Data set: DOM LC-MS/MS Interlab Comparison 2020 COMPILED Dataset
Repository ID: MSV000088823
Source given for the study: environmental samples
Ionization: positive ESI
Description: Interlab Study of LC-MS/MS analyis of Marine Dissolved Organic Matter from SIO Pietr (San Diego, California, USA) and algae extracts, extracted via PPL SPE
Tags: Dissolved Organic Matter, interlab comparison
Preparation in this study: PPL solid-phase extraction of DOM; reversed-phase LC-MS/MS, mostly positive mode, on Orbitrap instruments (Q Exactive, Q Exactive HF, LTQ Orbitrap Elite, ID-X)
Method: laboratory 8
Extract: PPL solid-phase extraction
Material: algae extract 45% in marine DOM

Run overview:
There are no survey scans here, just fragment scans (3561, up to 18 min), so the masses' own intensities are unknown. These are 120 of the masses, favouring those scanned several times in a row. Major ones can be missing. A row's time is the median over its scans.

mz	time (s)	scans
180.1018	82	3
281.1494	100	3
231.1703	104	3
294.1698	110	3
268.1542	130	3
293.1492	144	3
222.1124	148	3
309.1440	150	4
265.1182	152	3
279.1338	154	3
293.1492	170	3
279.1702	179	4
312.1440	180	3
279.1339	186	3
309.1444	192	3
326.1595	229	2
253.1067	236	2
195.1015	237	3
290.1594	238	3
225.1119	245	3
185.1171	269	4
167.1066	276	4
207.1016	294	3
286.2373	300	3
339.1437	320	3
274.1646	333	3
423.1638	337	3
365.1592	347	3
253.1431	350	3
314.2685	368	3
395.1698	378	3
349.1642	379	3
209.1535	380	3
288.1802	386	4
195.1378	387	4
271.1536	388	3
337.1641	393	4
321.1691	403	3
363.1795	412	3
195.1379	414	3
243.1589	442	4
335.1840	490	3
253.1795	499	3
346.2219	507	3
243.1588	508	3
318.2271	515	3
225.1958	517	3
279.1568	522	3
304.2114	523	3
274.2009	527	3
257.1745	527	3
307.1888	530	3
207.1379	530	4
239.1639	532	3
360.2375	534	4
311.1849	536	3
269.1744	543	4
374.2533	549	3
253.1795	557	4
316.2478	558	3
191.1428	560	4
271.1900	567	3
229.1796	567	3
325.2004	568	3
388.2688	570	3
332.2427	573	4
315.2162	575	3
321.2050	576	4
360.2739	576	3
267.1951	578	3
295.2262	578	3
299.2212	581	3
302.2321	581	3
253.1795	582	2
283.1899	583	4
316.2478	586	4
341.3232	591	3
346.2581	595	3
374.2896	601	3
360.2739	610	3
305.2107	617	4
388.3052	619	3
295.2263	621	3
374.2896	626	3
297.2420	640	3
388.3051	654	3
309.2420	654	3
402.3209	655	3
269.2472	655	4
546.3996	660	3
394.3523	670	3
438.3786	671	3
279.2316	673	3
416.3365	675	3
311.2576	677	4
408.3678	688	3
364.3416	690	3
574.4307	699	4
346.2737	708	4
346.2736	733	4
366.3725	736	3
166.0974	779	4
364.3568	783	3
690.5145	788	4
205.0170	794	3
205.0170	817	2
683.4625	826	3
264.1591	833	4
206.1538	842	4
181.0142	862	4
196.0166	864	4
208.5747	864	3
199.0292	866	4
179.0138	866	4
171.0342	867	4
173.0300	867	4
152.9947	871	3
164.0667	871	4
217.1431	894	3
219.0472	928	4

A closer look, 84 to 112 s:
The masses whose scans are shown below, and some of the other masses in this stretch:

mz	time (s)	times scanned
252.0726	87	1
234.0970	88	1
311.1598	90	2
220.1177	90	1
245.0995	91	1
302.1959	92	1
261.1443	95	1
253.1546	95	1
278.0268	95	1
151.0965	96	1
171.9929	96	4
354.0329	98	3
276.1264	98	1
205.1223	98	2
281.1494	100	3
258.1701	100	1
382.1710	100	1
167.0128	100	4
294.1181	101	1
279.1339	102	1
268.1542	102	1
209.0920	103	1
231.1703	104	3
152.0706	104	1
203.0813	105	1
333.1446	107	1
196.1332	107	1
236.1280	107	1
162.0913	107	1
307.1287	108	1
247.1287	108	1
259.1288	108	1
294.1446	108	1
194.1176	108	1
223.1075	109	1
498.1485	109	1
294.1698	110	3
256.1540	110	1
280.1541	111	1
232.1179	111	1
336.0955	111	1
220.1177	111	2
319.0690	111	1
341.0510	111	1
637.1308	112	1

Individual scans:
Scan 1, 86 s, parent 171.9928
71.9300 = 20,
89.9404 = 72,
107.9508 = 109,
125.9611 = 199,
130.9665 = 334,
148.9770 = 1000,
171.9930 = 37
Reads as inorganic or metal-containing ion.

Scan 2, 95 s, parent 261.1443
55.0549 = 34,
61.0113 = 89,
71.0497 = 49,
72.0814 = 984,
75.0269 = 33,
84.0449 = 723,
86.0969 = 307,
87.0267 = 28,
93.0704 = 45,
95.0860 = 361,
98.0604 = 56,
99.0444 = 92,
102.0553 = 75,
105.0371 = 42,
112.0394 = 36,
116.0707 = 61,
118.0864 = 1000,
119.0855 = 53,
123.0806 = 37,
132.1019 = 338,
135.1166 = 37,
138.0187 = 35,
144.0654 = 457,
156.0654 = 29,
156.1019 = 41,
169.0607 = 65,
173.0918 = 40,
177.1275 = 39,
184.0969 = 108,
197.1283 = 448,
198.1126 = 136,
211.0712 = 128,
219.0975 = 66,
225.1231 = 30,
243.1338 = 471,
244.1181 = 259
Neutral losses: NH3 to 244.1181, H2O to 243.1338, CH2O2 + H2O to 197.1283, C5H7NO3 to 132.1019. By mass alone: 144.0654 C6H10NO3+, 132.1019 C6H14NO2+, 119.0855 C9H11+, 118.0864 C5H12NO2+, 116.0707 C5H10NO2+, 102.0553 C4H8NO2+, 99.0444 C5H7O2+, 98.0604 C5H8NO+, 95.0860 C7H11+, 86.0969 C5H12N+, 84.0449 C4H6NO+. No formula scored well. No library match.

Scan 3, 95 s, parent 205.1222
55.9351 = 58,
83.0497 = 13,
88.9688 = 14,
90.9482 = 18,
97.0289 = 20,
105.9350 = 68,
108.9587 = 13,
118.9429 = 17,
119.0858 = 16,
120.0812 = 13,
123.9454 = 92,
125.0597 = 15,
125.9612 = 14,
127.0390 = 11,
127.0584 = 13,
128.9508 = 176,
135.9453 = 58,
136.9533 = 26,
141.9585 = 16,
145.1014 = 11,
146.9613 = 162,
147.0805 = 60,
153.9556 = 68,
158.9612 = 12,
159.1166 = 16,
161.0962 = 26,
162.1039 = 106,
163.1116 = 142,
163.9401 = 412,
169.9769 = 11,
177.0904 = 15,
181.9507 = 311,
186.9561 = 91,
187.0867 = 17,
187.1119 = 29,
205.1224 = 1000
Tentative composition C13H17O2+. May be an in-source fragment.

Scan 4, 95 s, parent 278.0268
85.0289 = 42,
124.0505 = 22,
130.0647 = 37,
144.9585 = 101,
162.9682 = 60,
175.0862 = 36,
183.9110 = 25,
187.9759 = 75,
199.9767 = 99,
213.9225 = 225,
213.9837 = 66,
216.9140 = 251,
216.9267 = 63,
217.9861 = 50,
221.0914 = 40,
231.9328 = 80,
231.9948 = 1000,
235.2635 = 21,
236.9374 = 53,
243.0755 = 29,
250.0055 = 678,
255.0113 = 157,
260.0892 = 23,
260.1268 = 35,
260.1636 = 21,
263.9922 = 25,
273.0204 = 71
Reads as metal adduct ion.

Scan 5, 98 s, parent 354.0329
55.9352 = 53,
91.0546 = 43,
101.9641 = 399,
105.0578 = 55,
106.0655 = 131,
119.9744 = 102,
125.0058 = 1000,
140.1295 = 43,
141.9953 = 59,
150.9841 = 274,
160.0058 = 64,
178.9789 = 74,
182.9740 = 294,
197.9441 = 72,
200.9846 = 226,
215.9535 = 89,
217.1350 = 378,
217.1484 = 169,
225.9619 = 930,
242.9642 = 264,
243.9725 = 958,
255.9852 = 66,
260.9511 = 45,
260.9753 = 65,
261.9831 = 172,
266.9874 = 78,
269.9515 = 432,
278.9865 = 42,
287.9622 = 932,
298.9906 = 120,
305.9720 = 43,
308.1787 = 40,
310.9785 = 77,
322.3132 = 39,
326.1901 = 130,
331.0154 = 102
Reads as inorganic or metal-containing ion.

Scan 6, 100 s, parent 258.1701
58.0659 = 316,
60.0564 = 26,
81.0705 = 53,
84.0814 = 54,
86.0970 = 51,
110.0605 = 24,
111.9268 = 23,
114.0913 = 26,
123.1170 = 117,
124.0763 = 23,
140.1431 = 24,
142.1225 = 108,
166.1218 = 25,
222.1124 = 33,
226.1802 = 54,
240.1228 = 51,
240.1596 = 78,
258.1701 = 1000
Ion C13H24NO4+, likely [M+H]+ of C13H23NO4; structure open.
Fragment ions:
- 258.1701 C13H24NO4+ precursor
- 240.1596 C13H22NO3+ (loss of H2O)
- 142.1225 C8H16NO+
- 140.1431 C9H18N+
- 124.0763 C7H10NO+
- 123.1170 C9H15+
- 114.0913 C6H12NO+
- 110.0605 C6H8NO+
- 86.0970 C5H12N+
- 84.0814 C5H10N+
- 81.0705 C6H9+
- 58.0659 C3H8N+

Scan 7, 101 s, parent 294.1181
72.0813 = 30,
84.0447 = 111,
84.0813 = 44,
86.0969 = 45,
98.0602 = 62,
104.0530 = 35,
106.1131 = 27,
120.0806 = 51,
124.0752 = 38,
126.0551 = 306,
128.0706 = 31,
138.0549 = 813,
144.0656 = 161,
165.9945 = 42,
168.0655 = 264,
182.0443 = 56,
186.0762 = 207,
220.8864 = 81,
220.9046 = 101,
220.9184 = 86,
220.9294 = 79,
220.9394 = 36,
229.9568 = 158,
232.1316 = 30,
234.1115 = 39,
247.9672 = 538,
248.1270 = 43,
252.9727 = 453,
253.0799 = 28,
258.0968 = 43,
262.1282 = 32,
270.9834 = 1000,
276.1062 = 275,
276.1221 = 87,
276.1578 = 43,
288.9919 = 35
Ion C11H20NO8+, likely [M+H]+ of C11H19NO8; structure open.

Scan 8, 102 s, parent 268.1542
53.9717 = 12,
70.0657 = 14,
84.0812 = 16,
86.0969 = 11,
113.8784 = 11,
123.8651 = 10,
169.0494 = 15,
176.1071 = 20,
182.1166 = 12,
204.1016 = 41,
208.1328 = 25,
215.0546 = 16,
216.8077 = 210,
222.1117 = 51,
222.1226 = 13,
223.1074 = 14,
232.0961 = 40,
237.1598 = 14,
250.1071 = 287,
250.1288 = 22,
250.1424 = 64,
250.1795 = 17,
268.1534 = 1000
Ion formula C14H22NO4+; adduct and structure open. This scan alone may not settle the call.

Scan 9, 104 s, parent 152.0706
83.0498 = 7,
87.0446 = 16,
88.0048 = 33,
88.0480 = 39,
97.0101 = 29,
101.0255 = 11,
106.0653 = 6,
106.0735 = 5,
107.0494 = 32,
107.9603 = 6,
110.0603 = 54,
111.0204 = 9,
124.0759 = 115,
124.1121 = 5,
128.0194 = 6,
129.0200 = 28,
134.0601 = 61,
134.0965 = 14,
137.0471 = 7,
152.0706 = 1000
Ion C8H10NO2+, likely [M+H]+ of C8H9NO2; structure open.
Fragment ions:
- 152.0706 C8H10NO2+ precursor
- 134.0601 C8H8NO+ (loss of H2O)
- 124.0759 C7H10NO+ (loss of CO)
- 110.0603 C6H8NO+ (loss of C2H2O)
- 107.0494 C7H7O+ (loss of CH3NO)
- 106.0653 C7H8N+ (loss of CH2O2)
- 87.0446 C4H7O2+ (loss of C4H3N)
- 83.0498 C5H7O+ (loss of C3H3NO)
Chance of each structure for C8H9NO2 [M+H]+:
- 4,5,6,7-tetrahydroisoindole-1,3-dione, O=C1NC(=O)C2=C1CCCC2 10%
- other 90%

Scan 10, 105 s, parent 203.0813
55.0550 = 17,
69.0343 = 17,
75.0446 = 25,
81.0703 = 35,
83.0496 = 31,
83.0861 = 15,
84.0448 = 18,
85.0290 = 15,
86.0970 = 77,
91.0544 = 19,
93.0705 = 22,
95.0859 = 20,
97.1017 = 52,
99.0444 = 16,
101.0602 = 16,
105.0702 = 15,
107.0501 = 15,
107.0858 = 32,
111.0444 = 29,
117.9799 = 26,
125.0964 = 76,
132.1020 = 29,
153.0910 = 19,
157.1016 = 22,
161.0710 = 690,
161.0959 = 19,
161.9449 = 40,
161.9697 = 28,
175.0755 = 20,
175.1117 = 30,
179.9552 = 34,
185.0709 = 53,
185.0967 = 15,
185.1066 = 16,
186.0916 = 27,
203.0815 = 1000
Ion C11H11N2O2+, likely [M+H]+ of C11H10N2O2; structure open.
Fragment ions:
- 203.0815 C11H11N2O2+ precursor
- 185.0709 C11H9N2O+ (loss of H2O)
- 161.0710 C9H9N2O+ (loss of C2H2O)
- 111.0444 C6H7O2+ (loss of C5H4N2)
- 107.0858 C8H11+ (loss of C3N2O2)
- 83.0496 C5H7O+

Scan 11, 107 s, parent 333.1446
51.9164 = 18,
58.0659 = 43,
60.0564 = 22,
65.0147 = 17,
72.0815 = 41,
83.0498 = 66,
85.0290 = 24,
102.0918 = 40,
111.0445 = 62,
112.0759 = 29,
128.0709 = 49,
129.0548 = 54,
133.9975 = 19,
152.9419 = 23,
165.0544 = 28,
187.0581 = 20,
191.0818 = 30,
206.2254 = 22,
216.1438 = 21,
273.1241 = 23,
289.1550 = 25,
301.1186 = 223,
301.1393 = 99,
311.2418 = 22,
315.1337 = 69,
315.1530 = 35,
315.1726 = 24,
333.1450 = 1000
Ion formula C17H21N2O5+; adduct and structure open. This scan alone may not settle the call.
Fragment ions:
- 333.1450 C17H21N2O5+ precursor
- 315.1337 C17H19N2O4+ (loss of H2O)
- 301.1186 C16H17N2O4+ (loss of CH4O)
- 289.1550 C16H21N2O3+ (loss of CO2)
- 273.1241 C15H17N2O3+ (loss of C2H4O2)
- 191.0818 C10H11N2O2+
- 165.0544 C9H9O3+
- 129.0548 C6H9O3+
- 128.0709 C6H10NO2+
- 112.0759 C6H10NO+
- 111.0445 C6H7O2+
- 102.0918 C5H12NO+
- 85.0290 C4H5O2+
- 83.0498 C5H7O+
- 72.0815 C4H10N+
- 58.0659 C3H8N+

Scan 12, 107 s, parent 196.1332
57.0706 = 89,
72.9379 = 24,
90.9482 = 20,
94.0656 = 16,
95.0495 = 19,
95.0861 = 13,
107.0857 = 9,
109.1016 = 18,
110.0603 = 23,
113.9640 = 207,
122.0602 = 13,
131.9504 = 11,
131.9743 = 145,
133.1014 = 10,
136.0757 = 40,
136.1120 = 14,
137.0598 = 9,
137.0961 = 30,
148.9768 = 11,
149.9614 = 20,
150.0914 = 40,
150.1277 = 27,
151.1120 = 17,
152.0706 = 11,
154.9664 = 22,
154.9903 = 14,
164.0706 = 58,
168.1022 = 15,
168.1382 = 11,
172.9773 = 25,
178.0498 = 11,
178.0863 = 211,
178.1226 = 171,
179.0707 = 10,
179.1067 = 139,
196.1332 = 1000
Tentative composition C11H18NO2+.

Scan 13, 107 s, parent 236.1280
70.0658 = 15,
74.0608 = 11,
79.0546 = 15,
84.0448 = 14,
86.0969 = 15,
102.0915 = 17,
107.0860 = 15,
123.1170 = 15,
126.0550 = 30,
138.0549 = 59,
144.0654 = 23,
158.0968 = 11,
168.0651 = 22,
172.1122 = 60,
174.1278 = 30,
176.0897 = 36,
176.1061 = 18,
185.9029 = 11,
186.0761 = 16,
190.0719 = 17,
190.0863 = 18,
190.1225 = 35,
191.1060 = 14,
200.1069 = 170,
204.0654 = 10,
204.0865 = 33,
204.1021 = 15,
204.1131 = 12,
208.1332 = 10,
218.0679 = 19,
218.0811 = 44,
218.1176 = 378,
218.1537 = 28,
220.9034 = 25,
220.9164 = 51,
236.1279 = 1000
Ion C13H18NO3+, likely [M+H]+ of C13H17NO3; structure open.
Fragment ions:
- 236.1279 C13H18NO3+ precursor
- 218.1176 C13H16NO2+ (loss of H2O)
- 200.1069 C13H14NO+ (loss of 2 H2O)
- 190.1225 C12H16NO+ (loss of CH2O2)
- 190.0863 C11H12NO2+ (loss of C2H6O)
- 174.1278 C12H16N+ (loss of CH2O3)
- 172.1122 C12H14N+ (loss of CH2O2 + H2O)
- 168.0651 C8H10NO3+ (loss of C5H8)
- 144.0654 C6H10NO3+ (loss of C7H8)
- 138.0549 C7H8NO2+ (loss of C6H10O)
- 126.0550 C6H8NO2+
- 123.1170 C9H15+
- 102.0915 C5H12NO+
- 86.0969 C5H12N+
- 70.0658 C4H8N+
Chance of each structure for C13H17NO3 [M+H]+:
- Virosine B, O=C1C=C2CC3C(O)CC2(O1)C1CCCCN31 8%
- O=C1C=C2CC(O)C3CC2(O1)C1CCCCN31 4%
- other 88%

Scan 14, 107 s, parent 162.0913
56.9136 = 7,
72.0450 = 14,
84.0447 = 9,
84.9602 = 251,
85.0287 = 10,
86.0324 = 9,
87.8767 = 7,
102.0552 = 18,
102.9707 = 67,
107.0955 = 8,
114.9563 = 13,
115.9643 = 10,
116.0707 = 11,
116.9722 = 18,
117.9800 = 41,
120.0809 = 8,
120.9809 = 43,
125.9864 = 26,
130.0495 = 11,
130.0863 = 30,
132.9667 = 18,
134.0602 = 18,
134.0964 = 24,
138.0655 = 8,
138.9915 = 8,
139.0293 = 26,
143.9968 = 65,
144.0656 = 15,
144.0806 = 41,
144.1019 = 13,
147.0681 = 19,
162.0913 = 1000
Ion formula C10H12NO+; adduct and structure open. May be an in-source fragment.

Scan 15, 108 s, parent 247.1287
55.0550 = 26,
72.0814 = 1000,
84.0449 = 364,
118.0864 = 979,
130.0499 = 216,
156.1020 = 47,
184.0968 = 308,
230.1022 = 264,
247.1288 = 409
Likely gamma-glutamylvaline, CC(C)C(NC(=O)CCC(N)C(=O)O)C(=O)O (C10H18N2O5, [M+H]+).
Fragment ions:
- 247.1288 C10H19N2O5+ precursor
- 230.1022 C10H16NO5+ (loss of NH3)
- 184.0968 C9H14NO3+ (loss of CH5NO2)
- 156.1020 C8H14NO2+ (loss of C2H5NO3)
- 130.0499 C5H8NO3+
- 118.0864 C5H12NO2+
- 84.0449 C4H6NO+
- 72.0814 C4H10N+ valine immonium
Chance of each structure for C10H18N2O5 [M+H]+:
- gamma-glutamylvaline, CC(C)C(NC(=O)CCC(N)C(=O)O)C(=O)O 71%
- 2-amino-5-[[(1S)-1-carboxybutyl]amino]-5-oxopentanoic acid, CCCC(NC(=O)CCC(N)C(=O)O)C(=O)O 4%
- other 25%

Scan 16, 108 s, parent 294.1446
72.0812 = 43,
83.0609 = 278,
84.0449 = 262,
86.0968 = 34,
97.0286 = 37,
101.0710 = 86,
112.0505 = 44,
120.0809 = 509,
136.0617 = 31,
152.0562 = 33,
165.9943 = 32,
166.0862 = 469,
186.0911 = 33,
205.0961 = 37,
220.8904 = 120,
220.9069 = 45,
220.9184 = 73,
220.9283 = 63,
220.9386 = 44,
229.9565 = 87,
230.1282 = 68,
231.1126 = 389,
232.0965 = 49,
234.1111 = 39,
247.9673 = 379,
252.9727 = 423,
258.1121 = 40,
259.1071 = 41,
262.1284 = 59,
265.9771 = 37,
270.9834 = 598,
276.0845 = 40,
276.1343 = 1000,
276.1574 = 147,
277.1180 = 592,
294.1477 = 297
[M+H]+ of C14H19N3O4; a weak lead is Gln-Phe, NC(=O)CCC(N)C(=O)NC(Cc1ccccc1)C(=O)O or something close to it. Likely class: Carboxylic acids and derivatives.
Fragment ions:
- 294.1477 C14H20N3O4+ precursor
- 277.1180 C14H17N2O4+ (loss of NH3)
- 276.1343 C14H18N3O3+ (loss of H2O)
- 259.1071 C14H15N2O3+ (loss of H2O + NH3)
- 232.0965 C13H14NO3+ (loss of CH6N2O)
- 231.1126 C13H15N2O2+ (loss of CH5NO2)
- 230.1282 C13H16N3O+ (loss of CH2O2 + H2O)
- 166.0862 C9H12NO2+
- 120.0809 C8H10N+
- 112.0505 C4H6N3O+
- 101.0710 C4H9N2O+
- 84.0449 C4H6NO+
- 83.0609 C4H7N2+
- 72.0812 C4H10N+
Chance of each structure for C14H19N3O4 [M+H]+:
- Gln-Phe, NC(=O)CCC(N)C(=O)NC(Cc1ccccc1)C(=O)O 42%
- other 58%

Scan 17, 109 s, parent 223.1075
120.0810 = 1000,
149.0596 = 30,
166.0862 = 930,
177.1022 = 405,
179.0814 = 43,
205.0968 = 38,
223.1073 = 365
C11H14N2O3, seen as [M+H]+. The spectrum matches Glycyl-L-phenylalanine, NCC(=O)NC(Cc1ccccc1)C(=O)O (MSI level 2).
Fragment ions:
- 223.1073 C11H15N2O3+ precursor
- 205.0968 C11H13N2O2+ (loss of H2O)
- 177.1022 C10H13N2O+ (loss of CH2O2)
- 166.0862 C9H12NO2+ (loss of C2H3NO)
- 149.0596 C9H9O2+ (loss of C2H6N2O)
- 120.0810 C8H10N+ phenylalanine immonium

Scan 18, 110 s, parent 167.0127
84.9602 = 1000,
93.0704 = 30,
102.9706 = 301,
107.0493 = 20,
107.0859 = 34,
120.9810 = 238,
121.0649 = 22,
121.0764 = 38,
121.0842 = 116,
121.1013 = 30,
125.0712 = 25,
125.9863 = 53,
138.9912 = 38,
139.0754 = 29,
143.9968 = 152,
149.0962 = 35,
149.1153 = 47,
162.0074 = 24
Reads as inorganic or metal-containing ion.

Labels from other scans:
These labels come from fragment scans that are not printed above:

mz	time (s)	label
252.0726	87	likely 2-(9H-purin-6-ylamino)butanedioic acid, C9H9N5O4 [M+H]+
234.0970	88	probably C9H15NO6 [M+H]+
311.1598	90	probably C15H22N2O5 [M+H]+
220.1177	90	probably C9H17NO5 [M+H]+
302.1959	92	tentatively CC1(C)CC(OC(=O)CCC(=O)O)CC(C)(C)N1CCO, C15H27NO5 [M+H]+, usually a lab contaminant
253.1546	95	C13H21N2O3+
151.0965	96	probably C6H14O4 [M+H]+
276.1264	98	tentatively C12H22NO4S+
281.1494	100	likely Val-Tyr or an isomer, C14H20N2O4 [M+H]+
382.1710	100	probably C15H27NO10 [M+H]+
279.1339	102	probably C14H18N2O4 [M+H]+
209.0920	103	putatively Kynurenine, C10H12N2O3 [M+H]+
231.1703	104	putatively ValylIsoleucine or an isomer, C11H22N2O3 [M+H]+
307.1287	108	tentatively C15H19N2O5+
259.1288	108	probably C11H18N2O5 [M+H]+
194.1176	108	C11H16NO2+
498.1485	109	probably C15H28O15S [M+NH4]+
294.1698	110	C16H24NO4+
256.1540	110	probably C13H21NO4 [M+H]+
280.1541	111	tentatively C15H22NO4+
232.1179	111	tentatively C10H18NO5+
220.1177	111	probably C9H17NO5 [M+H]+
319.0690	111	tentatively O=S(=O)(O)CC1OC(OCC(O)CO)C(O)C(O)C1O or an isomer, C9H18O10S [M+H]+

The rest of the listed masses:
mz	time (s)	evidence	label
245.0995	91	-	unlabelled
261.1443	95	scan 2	unlabelled
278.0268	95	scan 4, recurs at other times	probably a metal adduct ion (perhaps background, or a peak's tail)
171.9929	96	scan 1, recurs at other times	probably an inorganic or metal-containing ion (perhaps background, or a peak's tail)
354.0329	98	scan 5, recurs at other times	probably an inorganic or metal-containing ion (perhaps background, or a peak's tail)
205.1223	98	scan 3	tentatively C13H17O2+
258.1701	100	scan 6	probably C13H23NO4 [M+H]+
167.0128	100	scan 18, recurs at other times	probably an inorganic or metal-containing ion (perhaps background, or a peak's tail)
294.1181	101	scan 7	probably C11H19NO8 [M+H]+
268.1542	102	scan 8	probably C14H22NO4+
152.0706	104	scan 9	probably C8H9NO2 [M+H]+
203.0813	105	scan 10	probably C11H10N2O2 [M+H]+
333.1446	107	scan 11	probably C17H21N2O5+
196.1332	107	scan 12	tentatively C11H18NO2+
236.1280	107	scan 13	probably C13H17NO3 [M+H]+
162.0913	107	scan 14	probably C10H12NO+
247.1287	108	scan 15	likely gamma-glutamylvaline, C10H18N2O5 [M+H]+
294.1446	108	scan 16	tentatively Gln-Phe or an isomer, C14H19N3O4 [M+H]+
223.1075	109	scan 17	putatively Glycyl-L-phenylalanine, C11H14N2O3 [M+H]+
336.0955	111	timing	probably [M+NH4]+ of the molecule that gives 319.0690 (tentatively O=S(=O)(O)CC1OC(OCC(O)CO)C(O)C(O)C1O or an isomer)
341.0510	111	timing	probably [M+Na]+ of the molecule that gives 319.0690 (tentatively O=S(=O)(O)CC1OC(OCC(O)CO)C(O)C(O)C1O or an isomer)
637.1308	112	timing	probably [2M+H]+ of the molecule that gives 319.0690 (tentatively O=S(=O)(O)CC1OC(OCC(O)CO)C(O)C(O)C1O or an isomer)

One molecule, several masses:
- At 111 s, 4 masses probably come from one molecule, tentatively O=S(=O)(O)CC1OC(OCC(O)CO)C(O)C(O)C1O or an isomer (C9H18O10S): 319.0690 [M+H]+, 341.0510 [M+Na]+, 336.0955 [M+NH4]+ and 637.1308 [2M+H]+.